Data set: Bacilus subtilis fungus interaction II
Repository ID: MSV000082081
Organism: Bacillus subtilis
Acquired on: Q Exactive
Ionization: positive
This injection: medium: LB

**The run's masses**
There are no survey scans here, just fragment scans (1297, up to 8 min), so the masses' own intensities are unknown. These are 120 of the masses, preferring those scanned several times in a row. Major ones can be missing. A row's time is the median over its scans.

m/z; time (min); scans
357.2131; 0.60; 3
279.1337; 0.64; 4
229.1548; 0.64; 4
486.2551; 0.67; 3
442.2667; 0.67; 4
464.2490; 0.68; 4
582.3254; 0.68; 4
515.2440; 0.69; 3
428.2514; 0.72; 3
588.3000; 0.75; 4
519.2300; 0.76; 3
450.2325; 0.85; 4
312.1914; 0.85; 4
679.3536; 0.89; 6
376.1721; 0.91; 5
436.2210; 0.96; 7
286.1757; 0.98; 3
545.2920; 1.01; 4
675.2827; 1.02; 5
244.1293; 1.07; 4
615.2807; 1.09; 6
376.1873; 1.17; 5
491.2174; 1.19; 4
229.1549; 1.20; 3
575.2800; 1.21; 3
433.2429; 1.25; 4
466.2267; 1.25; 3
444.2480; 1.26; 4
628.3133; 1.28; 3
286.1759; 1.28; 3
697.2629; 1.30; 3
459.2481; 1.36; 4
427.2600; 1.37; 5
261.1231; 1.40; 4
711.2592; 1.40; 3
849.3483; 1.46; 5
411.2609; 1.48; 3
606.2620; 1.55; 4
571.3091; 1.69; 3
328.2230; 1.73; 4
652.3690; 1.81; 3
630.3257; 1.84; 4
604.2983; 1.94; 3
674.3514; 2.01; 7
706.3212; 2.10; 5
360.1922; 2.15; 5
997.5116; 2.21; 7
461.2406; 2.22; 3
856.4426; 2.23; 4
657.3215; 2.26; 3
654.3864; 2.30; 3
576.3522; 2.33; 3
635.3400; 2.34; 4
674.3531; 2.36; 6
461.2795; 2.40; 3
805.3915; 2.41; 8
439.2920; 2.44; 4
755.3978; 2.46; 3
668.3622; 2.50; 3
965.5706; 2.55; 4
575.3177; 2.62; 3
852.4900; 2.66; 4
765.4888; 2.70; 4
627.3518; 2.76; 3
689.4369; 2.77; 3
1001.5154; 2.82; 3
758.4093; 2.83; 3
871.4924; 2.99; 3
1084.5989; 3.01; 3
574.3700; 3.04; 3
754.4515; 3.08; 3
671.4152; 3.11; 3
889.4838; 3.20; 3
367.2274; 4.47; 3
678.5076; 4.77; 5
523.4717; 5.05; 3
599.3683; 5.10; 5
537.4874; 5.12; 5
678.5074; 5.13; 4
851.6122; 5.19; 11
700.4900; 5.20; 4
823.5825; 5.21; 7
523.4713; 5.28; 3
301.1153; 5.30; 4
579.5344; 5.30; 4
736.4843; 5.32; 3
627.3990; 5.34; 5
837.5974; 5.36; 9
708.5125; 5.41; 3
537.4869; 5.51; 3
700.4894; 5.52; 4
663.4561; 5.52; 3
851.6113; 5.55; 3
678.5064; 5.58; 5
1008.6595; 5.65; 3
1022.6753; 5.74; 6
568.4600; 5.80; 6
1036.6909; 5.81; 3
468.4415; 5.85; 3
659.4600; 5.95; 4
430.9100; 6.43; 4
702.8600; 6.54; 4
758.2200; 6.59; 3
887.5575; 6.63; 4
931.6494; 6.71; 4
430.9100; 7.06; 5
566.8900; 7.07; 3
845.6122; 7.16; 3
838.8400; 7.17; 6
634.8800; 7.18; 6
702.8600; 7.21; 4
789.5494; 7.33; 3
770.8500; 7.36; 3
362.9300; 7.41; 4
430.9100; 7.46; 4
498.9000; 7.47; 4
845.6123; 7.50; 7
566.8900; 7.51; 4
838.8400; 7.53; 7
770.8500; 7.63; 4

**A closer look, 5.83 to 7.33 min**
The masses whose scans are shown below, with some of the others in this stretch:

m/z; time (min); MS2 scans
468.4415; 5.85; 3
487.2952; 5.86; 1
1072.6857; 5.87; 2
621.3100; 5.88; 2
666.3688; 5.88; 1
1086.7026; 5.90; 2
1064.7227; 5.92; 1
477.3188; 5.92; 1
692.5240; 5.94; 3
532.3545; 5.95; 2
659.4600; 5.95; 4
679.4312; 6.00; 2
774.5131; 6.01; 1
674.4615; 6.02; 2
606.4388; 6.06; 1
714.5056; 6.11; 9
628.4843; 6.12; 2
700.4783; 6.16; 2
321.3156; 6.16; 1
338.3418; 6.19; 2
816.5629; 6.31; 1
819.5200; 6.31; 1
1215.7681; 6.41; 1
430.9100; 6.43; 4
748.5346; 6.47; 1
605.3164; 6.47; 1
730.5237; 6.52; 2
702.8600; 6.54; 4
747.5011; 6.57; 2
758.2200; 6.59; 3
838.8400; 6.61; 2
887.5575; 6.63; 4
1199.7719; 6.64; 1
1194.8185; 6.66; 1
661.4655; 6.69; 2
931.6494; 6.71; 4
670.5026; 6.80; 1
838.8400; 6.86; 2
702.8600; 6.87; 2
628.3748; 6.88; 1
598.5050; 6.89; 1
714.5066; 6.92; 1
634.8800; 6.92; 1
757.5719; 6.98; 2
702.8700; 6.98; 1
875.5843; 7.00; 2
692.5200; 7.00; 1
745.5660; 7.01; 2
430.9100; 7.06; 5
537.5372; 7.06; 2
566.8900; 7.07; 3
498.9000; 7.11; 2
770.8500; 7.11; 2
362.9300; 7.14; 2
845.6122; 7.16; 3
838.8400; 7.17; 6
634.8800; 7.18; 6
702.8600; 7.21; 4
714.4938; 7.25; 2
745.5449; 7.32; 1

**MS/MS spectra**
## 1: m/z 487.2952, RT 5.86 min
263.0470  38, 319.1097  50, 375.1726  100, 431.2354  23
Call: Tentatively CC(C)(C)c1cc2c(c(C(C)(C)C)c1)OP(=O)(O)Oc1c(cc(C(C)(C)C)cc1C(C)(C)C)C2 (C29H43O4P, [M+H]+). Estimated probability 0.54. Likely class: Organic phosphoric acids and derivatives.
Chance of each structure for C29H43O4P [M+H]+: CC(C)(C)c1cc2c(c(C(C)(C)C)c1)OP(=O)(O)Oc1c(cc(C(C)(C)C)cc1C(C)(C)C)C2 (0.54); CC(C)(C)c1ccc2c(C(C)(C)C)c1Cc1c(C(C)(C)C)ccc(c1C(C)(C)C)OP(=O)(O)O2 (0.04); COP1(=O)Oc2c(cc(C(C)(C)C)cc2C(C)(C)C)-c2cc(C(C)(C)C)cc(C(C)(C)C)c2O1 (0.04); CC(C)(C)c1cc2c(c(C(C)(C)C)c1)Cc1c(cc(C(C)(C)C)cc1C(C)(C)C)OP(=O)(O)O2 (0.04); none of these (0.34)
Peaks: 263.0470: C13H12O4P+; 319.1097: C17H20O4P+ loss of C12H24; 375.1726: C21H28O4P+ loss of C8H16; 431.2354: C25H36O4P+ loss of C4H8

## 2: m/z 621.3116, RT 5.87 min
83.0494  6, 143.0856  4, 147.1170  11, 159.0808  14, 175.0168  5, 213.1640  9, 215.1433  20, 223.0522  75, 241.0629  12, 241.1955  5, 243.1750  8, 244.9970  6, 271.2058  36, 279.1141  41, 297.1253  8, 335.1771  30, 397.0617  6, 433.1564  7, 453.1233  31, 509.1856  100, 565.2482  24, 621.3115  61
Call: Likely formula C33H50O7P2 ([M+H]+, ion C33H51O7P2+). Estimated probability 0.96. Likely class: Benzene and substituted derivatives.
Peaks: 83.0494: C5H7O+; 143.0856: C11H11+; 147.1170: C11H15+; 159.0808: C11H11O+; 213.1640: C16H21+; 215.1433: C15H19O+; 223.0522: C11H12O3P+; 241.0629: C11H14O4P+; 241.1955: C18H25+; 243.1750: C17H23O+; 244.9970: C5H11O7P2+; 271.2058: C19H27O+; 279.1141: C15H20O3P+; 297.1253: C15H22O4P+; 335.1771: C19H28O3P+; 397.0617: C17H19O7P2+; 453.1233: C21H27O7P2+ loss of C12H24; 509.1856: C25H35O7P2+ loss of C8H16; 565.2482: C29H43O7P2+ loss of C4H8; 621.3115: C33H51O7P2+ (precursor)

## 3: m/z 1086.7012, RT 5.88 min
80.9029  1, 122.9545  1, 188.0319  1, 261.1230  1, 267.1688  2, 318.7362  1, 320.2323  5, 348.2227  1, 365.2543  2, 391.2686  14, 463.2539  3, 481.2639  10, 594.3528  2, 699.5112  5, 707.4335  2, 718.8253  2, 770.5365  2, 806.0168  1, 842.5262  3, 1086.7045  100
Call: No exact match. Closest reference: Surfactin B, CC(C)CCCCCCCCC1CC(=O)NC(CCC(=O)O)C(=O)NC(CC(C)C)C(=O)NC(CC(C)C)C(=O)NC(C(C)C)C(=O)NC(CC(=O)O)C(=O)NC(CC(C)C)C(=O)NC(CC(C)C)C(=O)O1 ([M+Na]+ 1044.6567), shifted by +42.0470 (+C3H6). So [M+Na]+ of C55H97N7O13. The scaffold is a hypothesis.
Peaks: 267.1688: C12H24N2NaO3+; 348.2227: C12H31N5NaO5+; 1086.7045: C55H97N7NaO13+ (precursor)

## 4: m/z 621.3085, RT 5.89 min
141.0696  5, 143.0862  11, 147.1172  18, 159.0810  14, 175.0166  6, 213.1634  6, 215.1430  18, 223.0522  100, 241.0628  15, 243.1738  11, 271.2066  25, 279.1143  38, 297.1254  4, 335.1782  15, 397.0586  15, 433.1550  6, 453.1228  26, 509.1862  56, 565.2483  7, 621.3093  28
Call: Likely formula C33H50O7P2 ([M+H]+, ion C33H51O7P2+). Estimated probability 0.94.
Peaks: 141.0696: C11H9+; 143.0862: C11H11+; 147.1172: C11H15+; 159.0810: C11H11O+; 175.0166: C6H8O4P+; 213.1634: C16H21+; 215.1430: C15H19O+; 223.0522: C11H12O3P+; 241.0628: C11H14O4P+; 243.1738: C17H23O+; 271.2066: C19H27O+; 279.1143: C15H20O3P+; 297.1254: C15H22O4P+; 335.1782: C19H28O3P+; 433.1550: C19H31O7P2+ loss of C14H20; 453.1228: C21H27O7P2+ loss of C12H24; 509.1862: C25H35O7P2+ loss of C8H16; 565.2483: C29H43O7P2+ loss of C4H8; 621.3093: C33H51O7P2+ (precursor)

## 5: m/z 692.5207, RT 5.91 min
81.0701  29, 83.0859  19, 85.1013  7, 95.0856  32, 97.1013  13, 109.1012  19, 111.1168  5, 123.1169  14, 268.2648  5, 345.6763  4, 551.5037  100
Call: phosphatidylethanolamine; PE 32:0; C37H74NO8P; [M+H]+.
Peaks: 81.0701: C6H9+; 83.0859: C6H11+; 85.1013: C6H13+; 95.0856: C7H11+; 97.1013: C7H13+; 109.1012: C8H13+; 111.1168: C8H15+; 123.1169: C9H15+; 268.2648: C17H34NO+; 551.5037: C35H67O4+ loss of C2H8NO4P

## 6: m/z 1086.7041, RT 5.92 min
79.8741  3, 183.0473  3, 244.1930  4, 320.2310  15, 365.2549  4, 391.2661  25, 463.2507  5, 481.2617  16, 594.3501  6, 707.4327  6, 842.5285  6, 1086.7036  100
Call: Likely formula C55H97N7O13 ([M+Na]+, ion C55H97N7NaO13+). Estimated probability 0.94. Likely class: Peptidomimetics.
Chance of each structure for C55H97N7O13 [M+Na]+: CC(C)CCCCCCCCCCCC1CC(=O)NC(CCC(=O)O)C(=O)NC(CC(C)C)C(=O)NC(CC(C)C)C(=O)NC(C(C)C)C(=O)NC(CC(=O)O)C(=O)NC(CC(C)C)C(=O)NC(CC(C)C)C(=O)O1 (in silico) (0.13); CCC(C)C1NC(=O)C(CC(C)C)NC(=O)C(CC(=O)O)NC(=O)C(C(C)C)NC(=O)C(CC(C)C)NC(=O)C(CC(C)C)NC(=O)C(CCC(=O)O)NC(=O)CC(CCCCCCCCCCCC(C)C)OC1=O (in silico) (0.08); none of these (0.79)
Peaks: 244.1930: C16H24N2+•; 391.2661: C16H35N6O5+; 1086.7036: C55H97N7NaO13+ (precursor)

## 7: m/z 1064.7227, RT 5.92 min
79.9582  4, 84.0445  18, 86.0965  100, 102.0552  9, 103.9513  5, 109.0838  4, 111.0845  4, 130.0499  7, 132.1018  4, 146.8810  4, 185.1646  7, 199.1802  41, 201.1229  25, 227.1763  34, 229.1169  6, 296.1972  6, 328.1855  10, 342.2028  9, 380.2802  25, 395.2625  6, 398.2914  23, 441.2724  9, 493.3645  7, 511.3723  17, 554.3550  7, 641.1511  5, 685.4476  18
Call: Elutes with scan 3, and the two masses fit one molecule, C55H97N7O13, as [M+Na]+ there and [M+H]+ here. The ion is then C55H98N7O13+.
Peaks: 84.0445: C4H6NO+; 86.0965: C5H12N+; 102.0552: C4H8NO2+; 130.0499: C5H8NO3+; 132.1018: C6H14NO2+; 185.1646: C10H21N2O+; 199.1802: C11H23N2O+; 201.1229: C9H17N2O3+; 227.1763: C12H23N2O2+; 296.1972: C15H26N3O3+; 395.2625: C15H35N6O6+

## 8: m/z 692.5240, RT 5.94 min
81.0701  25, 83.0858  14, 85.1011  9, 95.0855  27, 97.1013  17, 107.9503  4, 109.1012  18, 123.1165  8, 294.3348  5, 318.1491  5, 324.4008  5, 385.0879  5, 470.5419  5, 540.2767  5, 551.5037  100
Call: Lipid: PE 32:0 (C37H74NO8P, [M+H]+). Only the total of carbons and double bonds is known.
Peaks: 81.0701: C6H9+; 83.0858: C6H11+; 85.1011: C6H13+; 95.0855: C7H11+; 97.1013: C7H13+; 109.1012: C8H13+; 123.1165: C9H15+; 551.5037: C35H67O4+ loss of C2H8NO4P

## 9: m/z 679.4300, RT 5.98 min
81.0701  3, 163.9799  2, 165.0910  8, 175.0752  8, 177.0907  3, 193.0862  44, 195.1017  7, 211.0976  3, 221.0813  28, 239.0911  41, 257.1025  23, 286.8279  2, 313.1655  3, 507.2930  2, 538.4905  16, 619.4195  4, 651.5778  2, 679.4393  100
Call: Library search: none. Tentative formulas, best first: C38H60N2NaO7+, score 0.10. By mass alone: 81.0701 C6H9+.

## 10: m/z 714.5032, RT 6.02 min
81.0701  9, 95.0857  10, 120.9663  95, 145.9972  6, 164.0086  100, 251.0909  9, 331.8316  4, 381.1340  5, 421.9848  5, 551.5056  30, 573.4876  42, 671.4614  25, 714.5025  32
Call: Likely formula C37H74NO8P ([M+Na]+, ion C37H74NNaO8P+). Estimated probability 0.97. Likely class: Glycerophospholipids.
Peaks: 81.0701: C6H9+; 95.0857: C7H11+; 145.9972: C2H6NNaO3P+; 164.0086: C2H8NNaO4P+; 251.0909: C13H15O5+; 551.5056: C35H67O4+ loss of C2H7NNaO4P; 573.4876: C35H66NaO4+ loss of C2H8NO4P; 671.4614: C35H69NaO8P+ loss of C2H5N; 714.5025: C37H74NNaO8P+ (precursor)

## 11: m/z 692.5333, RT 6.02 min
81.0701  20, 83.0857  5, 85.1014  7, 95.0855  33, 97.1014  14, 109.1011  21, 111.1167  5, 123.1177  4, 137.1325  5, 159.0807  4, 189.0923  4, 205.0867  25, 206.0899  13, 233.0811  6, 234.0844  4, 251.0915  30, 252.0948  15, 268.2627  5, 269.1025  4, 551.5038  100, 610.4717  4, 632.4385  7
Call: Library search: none. No formula scored well. By mass alone: 137.1325 C10H17+, 109.1011 C8H13+, 97.1014 C7H13+, 95.0855 C7H11+, 85.1014 C6H13+, 83.0857 C6H11+, 81.0701 C6H9+.

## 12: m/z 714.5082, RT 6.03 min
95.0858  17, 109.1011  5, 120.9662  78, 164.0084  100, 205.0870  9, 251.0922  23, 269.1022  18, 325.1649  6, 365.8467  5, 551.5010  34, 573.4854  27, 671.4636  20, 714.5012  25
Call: Likely formula C37H74NO8P ([M+Na]+, ion C37H74NNaO8P+). Estimated probability 0.95. Likely class: Glycerophospholipids.
Peaks: 95.0858: C7H11+; 109.1011: C8H13+; 164.0084: C2H8NNaO4P+; 205.0870: C12H13O3+; 251.0922: C13H15O5+; 551.5010: C33H68NaO4+ loss of C4H6NO4P; 573.4854: C35H66NaO4+ loss of C2H8NO4P; 671.4636: C35H69NaO8P+ loss of C2H5N; 714.5012: C37H74NNaO8P+ (precursor)

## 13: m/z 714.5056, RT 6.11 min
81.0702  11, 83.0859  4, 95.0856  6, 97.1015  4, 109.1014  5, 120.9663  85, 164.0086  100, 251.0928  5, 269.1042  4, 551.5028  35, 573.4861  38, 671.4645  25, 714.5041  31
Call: Likely formula C37H74NO8P ([M+Na]+, ion C37H74NNaO8P+). Estimated probability 0.97.
Peaks: 81.0702: C6H9+; 83.0859: C6H11+; 95.0856: C7H11+; 97.1015: C7H13+; 109.1014: C8H13+; 164.0086: C2H8NNaO4P+; 573.4861: C35H66NaO4+ loss of C2H8NO4P; 671.4645: C35H69NaO8P+ loss of C2H5N; 714.5041: C37H74NNaO8P+ (precursor)

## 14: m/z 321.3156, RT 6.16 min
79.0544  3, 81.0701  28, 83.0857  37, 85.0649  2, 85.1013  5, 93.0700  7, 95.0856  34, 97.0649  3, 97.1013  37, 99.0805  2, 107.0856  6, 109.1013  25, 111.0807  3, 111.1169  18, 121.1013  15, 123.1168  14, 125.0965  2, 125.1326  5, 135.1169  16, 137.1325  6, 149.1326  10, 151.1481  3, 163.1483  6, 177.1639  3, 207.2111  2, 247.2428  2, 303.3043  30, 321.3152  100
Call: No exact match. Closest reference: FA 18:1 ([M+H-H2O]+ 265.2526), shifted by +56.0626 (+C4H8). That gives C22H41O+. Most simply C4H8 more (longer chain), position undetermined.
Peaks: 79.0544: C6H7+; 81.0701: C6H9+; 83.0857: C6H11+; 85.0649: C5H9O+; 85.1013: C6H13+; 93.0700: C7H9+; 95.0856: C7H11+; 97.0649: C6H9O+; 97.1013: C7H13+; 99.0805: C6H11O+; 107.0856: C8H11+; 109.1013: C8H13+; 111.0807: C7H11O+; 111.1169: C8H15+; 121.1013: C9H13+; 123.1168: C9H15+ loss of C13H26O; 125.0965: C8H13O+ loss of C14H28; 125.1326: C9H17+ loss of C13H24O; 135.1169: C10H15+ loss of C12H26O; 137.1325: C10H17+ loss of C12H24O; 149.1326: C11H17+ loss of C11H24O; 151.1481: C11H19+ loss of C11H22O; 163.1483: C12H19+ loss of C10H22O; 177.1639: C13H21+ loss of C9H20O; 207.2111: C15H27+ loss of C7H14O; 247.2428: C18H31+ loss of C4H10O; 303.3043: C22H39+ loss of H2O; 321.3152: C22H41O+ (precursor)

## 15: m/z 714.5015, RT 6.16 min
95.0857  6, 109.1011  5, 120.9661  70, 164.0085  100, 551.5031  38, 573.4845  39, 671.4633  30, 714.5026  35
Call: Lipid PE 32:0 (C37H74NO8P, [M+Na]+), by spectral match.
Peaks: 164.0085: C2H8NNaO4P+; 573.4845: C35H66NaO4+ loss of C2H8NO4P; 671.4633: C35H69NaO8P+ loss of C2H5N; 714.5026: C37H74NNaO8P+ (precursor)

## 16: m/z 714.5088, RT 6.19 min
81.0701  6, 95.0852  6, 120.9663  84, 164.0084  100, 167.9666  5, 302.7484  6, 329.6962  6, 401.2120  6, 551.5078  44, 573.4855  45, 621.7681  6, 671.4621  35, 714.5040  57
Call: Likely formula C37H74NO8P ([M+Na]+, ion C37H74NNaO8P+). Estimated probability 0.97.
Peaks: 81.0701: C6H9+; 95.0852: C7H11+; 164.0084: C2H8NNaO4P+; 573.4855: C35H66NaO4+ loss of C2H8NO4P; 671.4621: C35H69NaO8P+ loss of C2H5N; 714.5040: C37H74NNaO8P+ (precursor)

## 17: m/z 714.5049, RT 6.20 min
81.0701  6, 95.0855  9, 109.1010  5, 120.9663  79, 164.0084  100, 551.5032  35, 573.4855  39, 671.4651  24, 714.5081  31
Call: Likely formula C37H74NO8P ([M+Na]+, ion C37H74NNaO8P+). Estimated probability 0.97. Likely class: Glycerophospholipids.
Peaks: 81.0701: C6H9+; 95.0855: C7H11+; 109.1010: C8H13+; 164.0084: C2H8NNaO4P+; 573.4855: C35H66NaO4+ loss of C2H8NO4P; 671.4651: C35H69NaO8P+ loss of C2H5N; 714.5081: C37H74NNaO8P+ (precursor)

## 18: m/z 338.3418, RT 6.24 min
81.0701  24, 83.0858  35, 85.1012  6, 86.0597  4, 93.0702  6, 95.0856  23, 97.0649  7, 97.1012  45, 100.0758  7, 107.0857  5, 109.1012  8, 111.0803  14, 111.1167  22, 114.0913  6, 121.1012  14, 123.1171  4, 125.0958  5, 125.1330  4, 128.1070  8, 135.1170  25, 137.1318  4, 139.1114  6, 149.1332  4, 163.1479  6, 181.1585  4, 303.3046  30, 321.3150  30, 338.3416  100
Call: Likely formula C22H43NO ([M+H]+, ion C22H44NO+). Estimated probability 0.95. Likely class: Fatty Acyls.
Peaks: 81.0701: C6H9+; 83.0858: C6H11+; 85.1012: C6H13+; 86.0597: C4H8NO+; 93.0702: C7H9+; 95.0856: C7H11+; 97.0649: C6H9O+; 97.1012: C7H13+; 100.0758: C5H10NO+; 107.0857: C8H11+; 109.1012: C8H13+; 111.0803: C7H11O+; 111.1167: C8H15+; 114.0913: C6H12NO+; 121.1012: C9H13+; 123.1171: C9H15+; 125.0958: C8H13O+; 125.1330: C9H17+; 128.1070: C7H14NO+; 135.1170: C10H15+; 137.1318: C10H17+; 139.1114: C9H15O+ loss of C13H29N; 149.1332: C11H17+; 163.1479: C12H19+; 181.1585: C12H21O+ loss of C10H23N; 303.3046: C22H39+ loss of H2O + NH3; 321.3150: C22H41O+ loss of NH3; 338.3416: C22H44NO+ (precursor)

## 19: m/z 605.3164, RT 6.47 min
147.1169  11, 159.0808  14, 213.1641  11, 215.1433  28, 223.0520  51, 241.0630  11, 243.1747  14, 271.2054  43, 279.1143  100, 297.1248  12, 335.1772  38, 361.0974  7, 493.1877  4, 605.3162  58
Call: [M+H]+ of Bis (2,4-di-tert-butylphenyl) pentaerythritol diphosphite (C33H50O6P2); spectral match. CC(C)(C)c1ccc(OP2OCC3(CO2)COP(Oc2ccc(C(C)(C)C)cc2C(C)(C)C)OC3)c(C(C)(C)C)c1.
Peaks: 159.0808: C11H11O+; 213.1641: C16H21+; 215.1433: C15H19O+; 223.0520: C11H12O3P+; 243.1747: C17H23O+; 271.2054: C19H27O+; 279.1143: C15H20O3P+; 335.1772: C19H28O3P+; 605.3162: C33H51O6P2+ (precursor)

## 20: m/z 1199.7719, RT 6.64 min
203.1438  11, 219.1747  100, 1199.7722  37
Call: C73H108O12, seen as [M+Na]+; assigned to Antioxidant 1010, CC(C)(C)c1cc(CCC(=O)OCC(COC(=O)CCc2cc(C(C)(C)C)c(O)c(C(C)(C)C)c2)(COC(=O)CCc2cc(C(C)(C)C)c(O)c(C(C)(C)C)c2)COC(=O)CCc2cc(C(C)(C)C)c(O)c(C(C)(C)C)c2)cc(C(C)(C)C)c1O. Estimated probability 0.94.
Chance of each structure for C73H108O12 [M+Na]+: Antioxidant 1010, CC(C)(C)c1cc(CCC(=O)OCC(COC(=O)CCc2cc(C(C)(C)C)c(O)c(C(C)(C)C)c2)(COC(=O)CCc2cc(C(C)(C)C)c(O)c(C(C)(C)C)c2)COC(=O)CCc2cc(C(C)(C)C)c(O)c(C(C)(C)C)c2)cc(C(C)(C)C)c1O (0.94); none of these (0.06)
Peaks: 203.1438: C14H19O+; 219.1747: C15H23O+; 1199.7722: C73H108NaO12+ (precursor)

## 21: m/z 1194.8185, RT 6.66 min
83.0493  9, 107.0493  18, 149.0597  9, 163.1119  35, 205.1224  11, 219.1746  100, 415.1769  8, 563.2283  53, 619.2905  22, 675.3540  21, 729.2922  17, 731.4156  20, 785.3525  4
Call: Elutes with scan 20, and together they fit one molecule, C73H108O12, as [M+Na]+ there and [M+NH4]+ here. [M+NH4]+ of C73H108O12, probably Antioxidant 1010, CC(C)(C)c1cc(CCC(=O)OCC(COC(=O)CCc2cc(C(C)(C)C)c(O)c(C(C)(C)C)c2)(COC(=O)CCc2cc(C(C)(C)C)c(O)c(C(C)(C)C)c2)COC(=O)CCc2cc(C(C)(C)C)c(O)c(C(C)(C)C)c2)cc(C(C)(C)C)c1O. Estimated probability 0.85.
Chance of each structure for C73H108O12 [M+NH4]+: Antioxidant 1010, CC(C)(C)c1cc(CCC(=O)OCC(COC(=O)CCc2cc(C(C)(C)C)c(O)c(C(C)(C)C)c2)(COC(=O)CCc2cc(C(C)(C)C)c(O)c(C(C)(C)C)c2)COC(=O)CCc2cc(C(C)(C)C)c(O)c(C(C)(C)C)c2)cc(C(C)(C)C)c1O (0.85); none of these (0.15)
Peaks: 83.0493: C5H7O+; 107.0493: C7H7O+ hydroxybenzyl; 149.0597: C9H9O2+; 163.1119: C11H15O+; 205.1224: C13H17O2+; 219.1746: C15H23O+; 415.1769: C23H27O7+; 675.3540: C40H51O9+; 729.2922: C41H45O12+; 731.4156: C44H59O9+; 785.3525: C45H53O12+

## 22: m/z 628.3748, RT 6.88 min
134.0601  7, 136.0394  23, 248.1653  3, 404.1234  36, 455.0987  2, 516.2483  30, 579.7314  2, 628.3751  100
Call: [M+H]+, C38H49N3O5, c1(OCC(CC)CCCC)ccc(-c2nc(-c3ccc(OC)cc3)nc(-c3ccc(OCC(CC)CCCC)cc3O)n2)c(O)c1, Bemotrizinol [level 2].
Peaks: 134.0601: C8H8NO+; 136.0394: C7H6NO2+; 248.1653: C15H22NO2+; 404.1234: C22H18N3O5+; 516.2483: C30H34N3O5+ loss of C8H16; 628.3751: C38H50N3O5+ (precursor)

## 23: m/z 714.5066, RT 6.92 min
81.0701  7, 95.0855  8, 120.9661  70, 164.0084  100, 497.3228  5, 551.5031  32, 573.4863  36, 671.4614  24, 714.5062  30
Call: [M+Na]+ of PE 32:0, C37H74NO8P; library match, given at the level the spectrum supports. Class: phosphatidylethanolamine.
Peaks: 164.0084: C2H8NNaO4P+; 573.4863: C35H66NaO4+ loss of C2H8NO4P; 671.4614: C35H69NaO8P+ loss of C2H5N; 714.5062: C37H74NNaO8P+ (precursor)

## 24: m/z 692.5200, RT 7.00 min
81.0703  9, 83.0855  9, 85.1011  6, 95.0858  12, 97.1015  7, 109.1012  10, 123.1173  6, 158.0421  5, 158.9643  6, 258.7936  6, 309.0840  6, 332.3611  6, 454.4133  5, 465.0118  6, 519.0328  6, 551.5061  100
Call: Lipid: PE 32:0 (C37H74NO8P, [M+H]+). Sum composition; the individual chains are not resolved.
Peaks: 81.0703: C6H9+; 83.0855: C6H11+; 85.1011: C6H13+; 95.0858: C7H11+; 97.1015: C7H13+; 109.1012: C8H13+; 123.1173: C9H15+; 551.5061: C35H67O4+ loss of C2H8NO4P

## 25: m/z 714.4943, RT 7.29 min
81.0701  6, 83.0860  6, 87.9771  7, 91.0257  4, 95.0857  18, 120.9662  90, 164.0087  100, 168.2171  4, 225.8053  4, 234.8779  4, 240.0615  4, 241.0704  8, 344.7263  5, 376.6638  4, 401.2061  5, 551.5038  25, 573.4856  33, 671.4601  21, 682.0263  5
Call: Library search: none. No formula scored well. By mass alone: 95.0857 C7H11+, 83.0860 C6H11+, 81.0701 C6H9+.

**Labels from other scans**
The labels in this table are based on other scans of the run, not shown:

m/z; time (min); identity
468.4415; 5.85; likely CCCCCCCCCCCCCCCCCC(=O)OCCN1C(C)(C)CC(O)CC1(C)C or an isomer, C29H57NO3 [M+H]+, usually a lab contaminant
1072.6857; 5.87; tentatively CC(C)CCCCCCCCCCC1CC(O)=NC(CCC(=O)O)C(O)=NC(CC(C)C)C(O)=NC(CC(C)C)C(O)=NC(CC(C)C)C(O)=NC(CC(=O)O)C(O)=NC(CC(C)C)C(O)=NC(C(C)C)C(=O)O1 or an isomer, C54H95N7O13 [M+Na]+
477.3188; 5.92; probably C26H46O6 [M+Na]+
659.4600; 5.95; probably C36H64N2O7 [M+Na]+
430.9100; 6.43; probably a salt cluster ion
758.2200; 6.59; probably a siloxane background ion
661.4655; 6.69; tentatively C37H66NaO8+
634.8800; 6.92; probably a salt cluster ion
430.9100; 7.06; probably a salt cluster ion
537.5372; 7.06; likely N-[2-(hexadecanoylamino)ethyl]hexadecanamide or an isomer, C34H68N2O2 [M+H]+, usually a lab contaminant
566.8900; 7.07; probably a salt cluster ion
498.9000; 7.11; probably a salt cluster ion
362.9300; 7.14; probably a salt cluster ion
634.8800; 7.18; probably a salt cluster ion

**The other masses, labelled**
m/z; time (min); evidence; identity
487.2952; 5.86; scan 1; tentatively CC(C)(C)c1cc2c(c(C(C)(C)C)c1)OP(=O)(O)Oc1c(cc(C(C)(C)C)cc1C(C)(C)C)C2, C29H43O4P [M+H]+, usually a lab contaminant
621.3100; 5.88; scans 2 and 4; probably C33H50O7P2 [M+H]+
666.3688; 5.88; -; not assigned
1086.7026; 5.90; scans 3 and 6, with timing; probably [M+Na]+ of the molecule that gives 1064.7227 (C55H97N7O13)
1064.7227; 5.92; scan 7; probably C55H97N7O13 [M+H]+
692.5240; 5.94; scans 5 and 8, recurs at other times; PE 32:0, C37H74NO8P [M+H]+ (perhaps background, or a peak's tail)
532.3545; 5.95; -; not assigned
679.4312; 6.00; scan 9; not assigned
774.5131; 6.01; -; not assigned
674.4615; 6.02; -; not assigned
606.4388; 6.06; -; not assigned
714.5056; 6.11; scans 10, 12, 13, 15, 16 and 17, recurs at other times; putatively PE 32:0, C37H74NO8P [M+Na]+ (perhaps background, or a peak's tail)
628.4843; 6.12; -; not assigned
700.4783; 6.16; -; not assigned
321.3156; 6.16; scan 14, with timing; probably [M+H-NH3]+ of the molecule that gives 338.3418 (C22H43NO)
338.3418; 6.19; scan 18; probably C22H43NO [M+H]+
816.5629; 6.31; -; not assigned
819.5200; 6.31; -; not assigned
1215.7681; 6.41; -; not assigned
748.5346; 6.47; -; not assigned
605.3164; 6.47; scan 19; putatively Bis (2,4-di-tert-butylphenyl) pentaerythritol diphosphite, C33H50O6P2 [M+H]+, usually a lab contaminant
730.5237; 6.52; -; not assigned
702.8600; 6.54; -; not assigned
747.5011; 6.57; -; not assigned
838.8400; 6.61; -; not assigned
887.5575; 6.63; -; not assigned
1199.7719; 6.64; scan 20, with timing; probably [M+Na]+ of the molecule that gives 1194.8185 (likely Antioxidant 1010), usually a lab contaminant
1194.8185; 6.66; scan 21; likely Antioxidant 1010, C73H108O12 [M+NH4]+, usually a lab contaminant
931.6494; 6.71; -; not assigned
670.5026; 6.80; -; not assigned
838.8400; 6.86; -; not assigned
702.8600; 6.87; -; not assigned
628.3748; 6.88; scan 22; putatively Bemotrizinol, C38H49N3O5 [M+H]+, usually a lab contaminant
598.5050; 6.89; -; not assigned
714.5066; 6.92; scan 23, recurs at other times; putatively PE 32:0, C37H74NO8P [M+Na]+ (perhaps background, or a peak's tail)
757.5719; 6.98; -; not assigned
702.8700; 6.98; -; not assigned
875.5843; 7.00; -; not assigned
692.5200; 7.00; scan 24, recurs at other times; PE 32:0, C37H74NO8P [M+H]+ (perhaps background, or a peak's tail)
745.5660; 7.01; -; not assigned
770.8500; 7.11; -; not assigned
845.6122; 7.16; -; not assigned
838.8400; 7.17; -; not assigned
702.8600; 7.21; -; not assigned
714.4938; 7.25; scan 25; not assigned
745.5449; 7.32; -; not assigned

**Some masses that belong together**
- At 5.92 min, 2 masses probably come from one molecule, C55H97N7O13: 1064.7227 [M+H]+ and 1086.7026 [M+Na]+.
- At 6.19 min, 2 masses probably come from one molecule, C22H43NO: 338.3418 [M+H]+ and 321.3156 [M+H-NH3]+.
- At 6.66 min, 2 masses probably come from one molecule, likely Antioxidant 1010 (C73H108O12), usually a lab contaminant: 1194.8185 [M+NH4]+ and 1199.7719 [M+Na]+.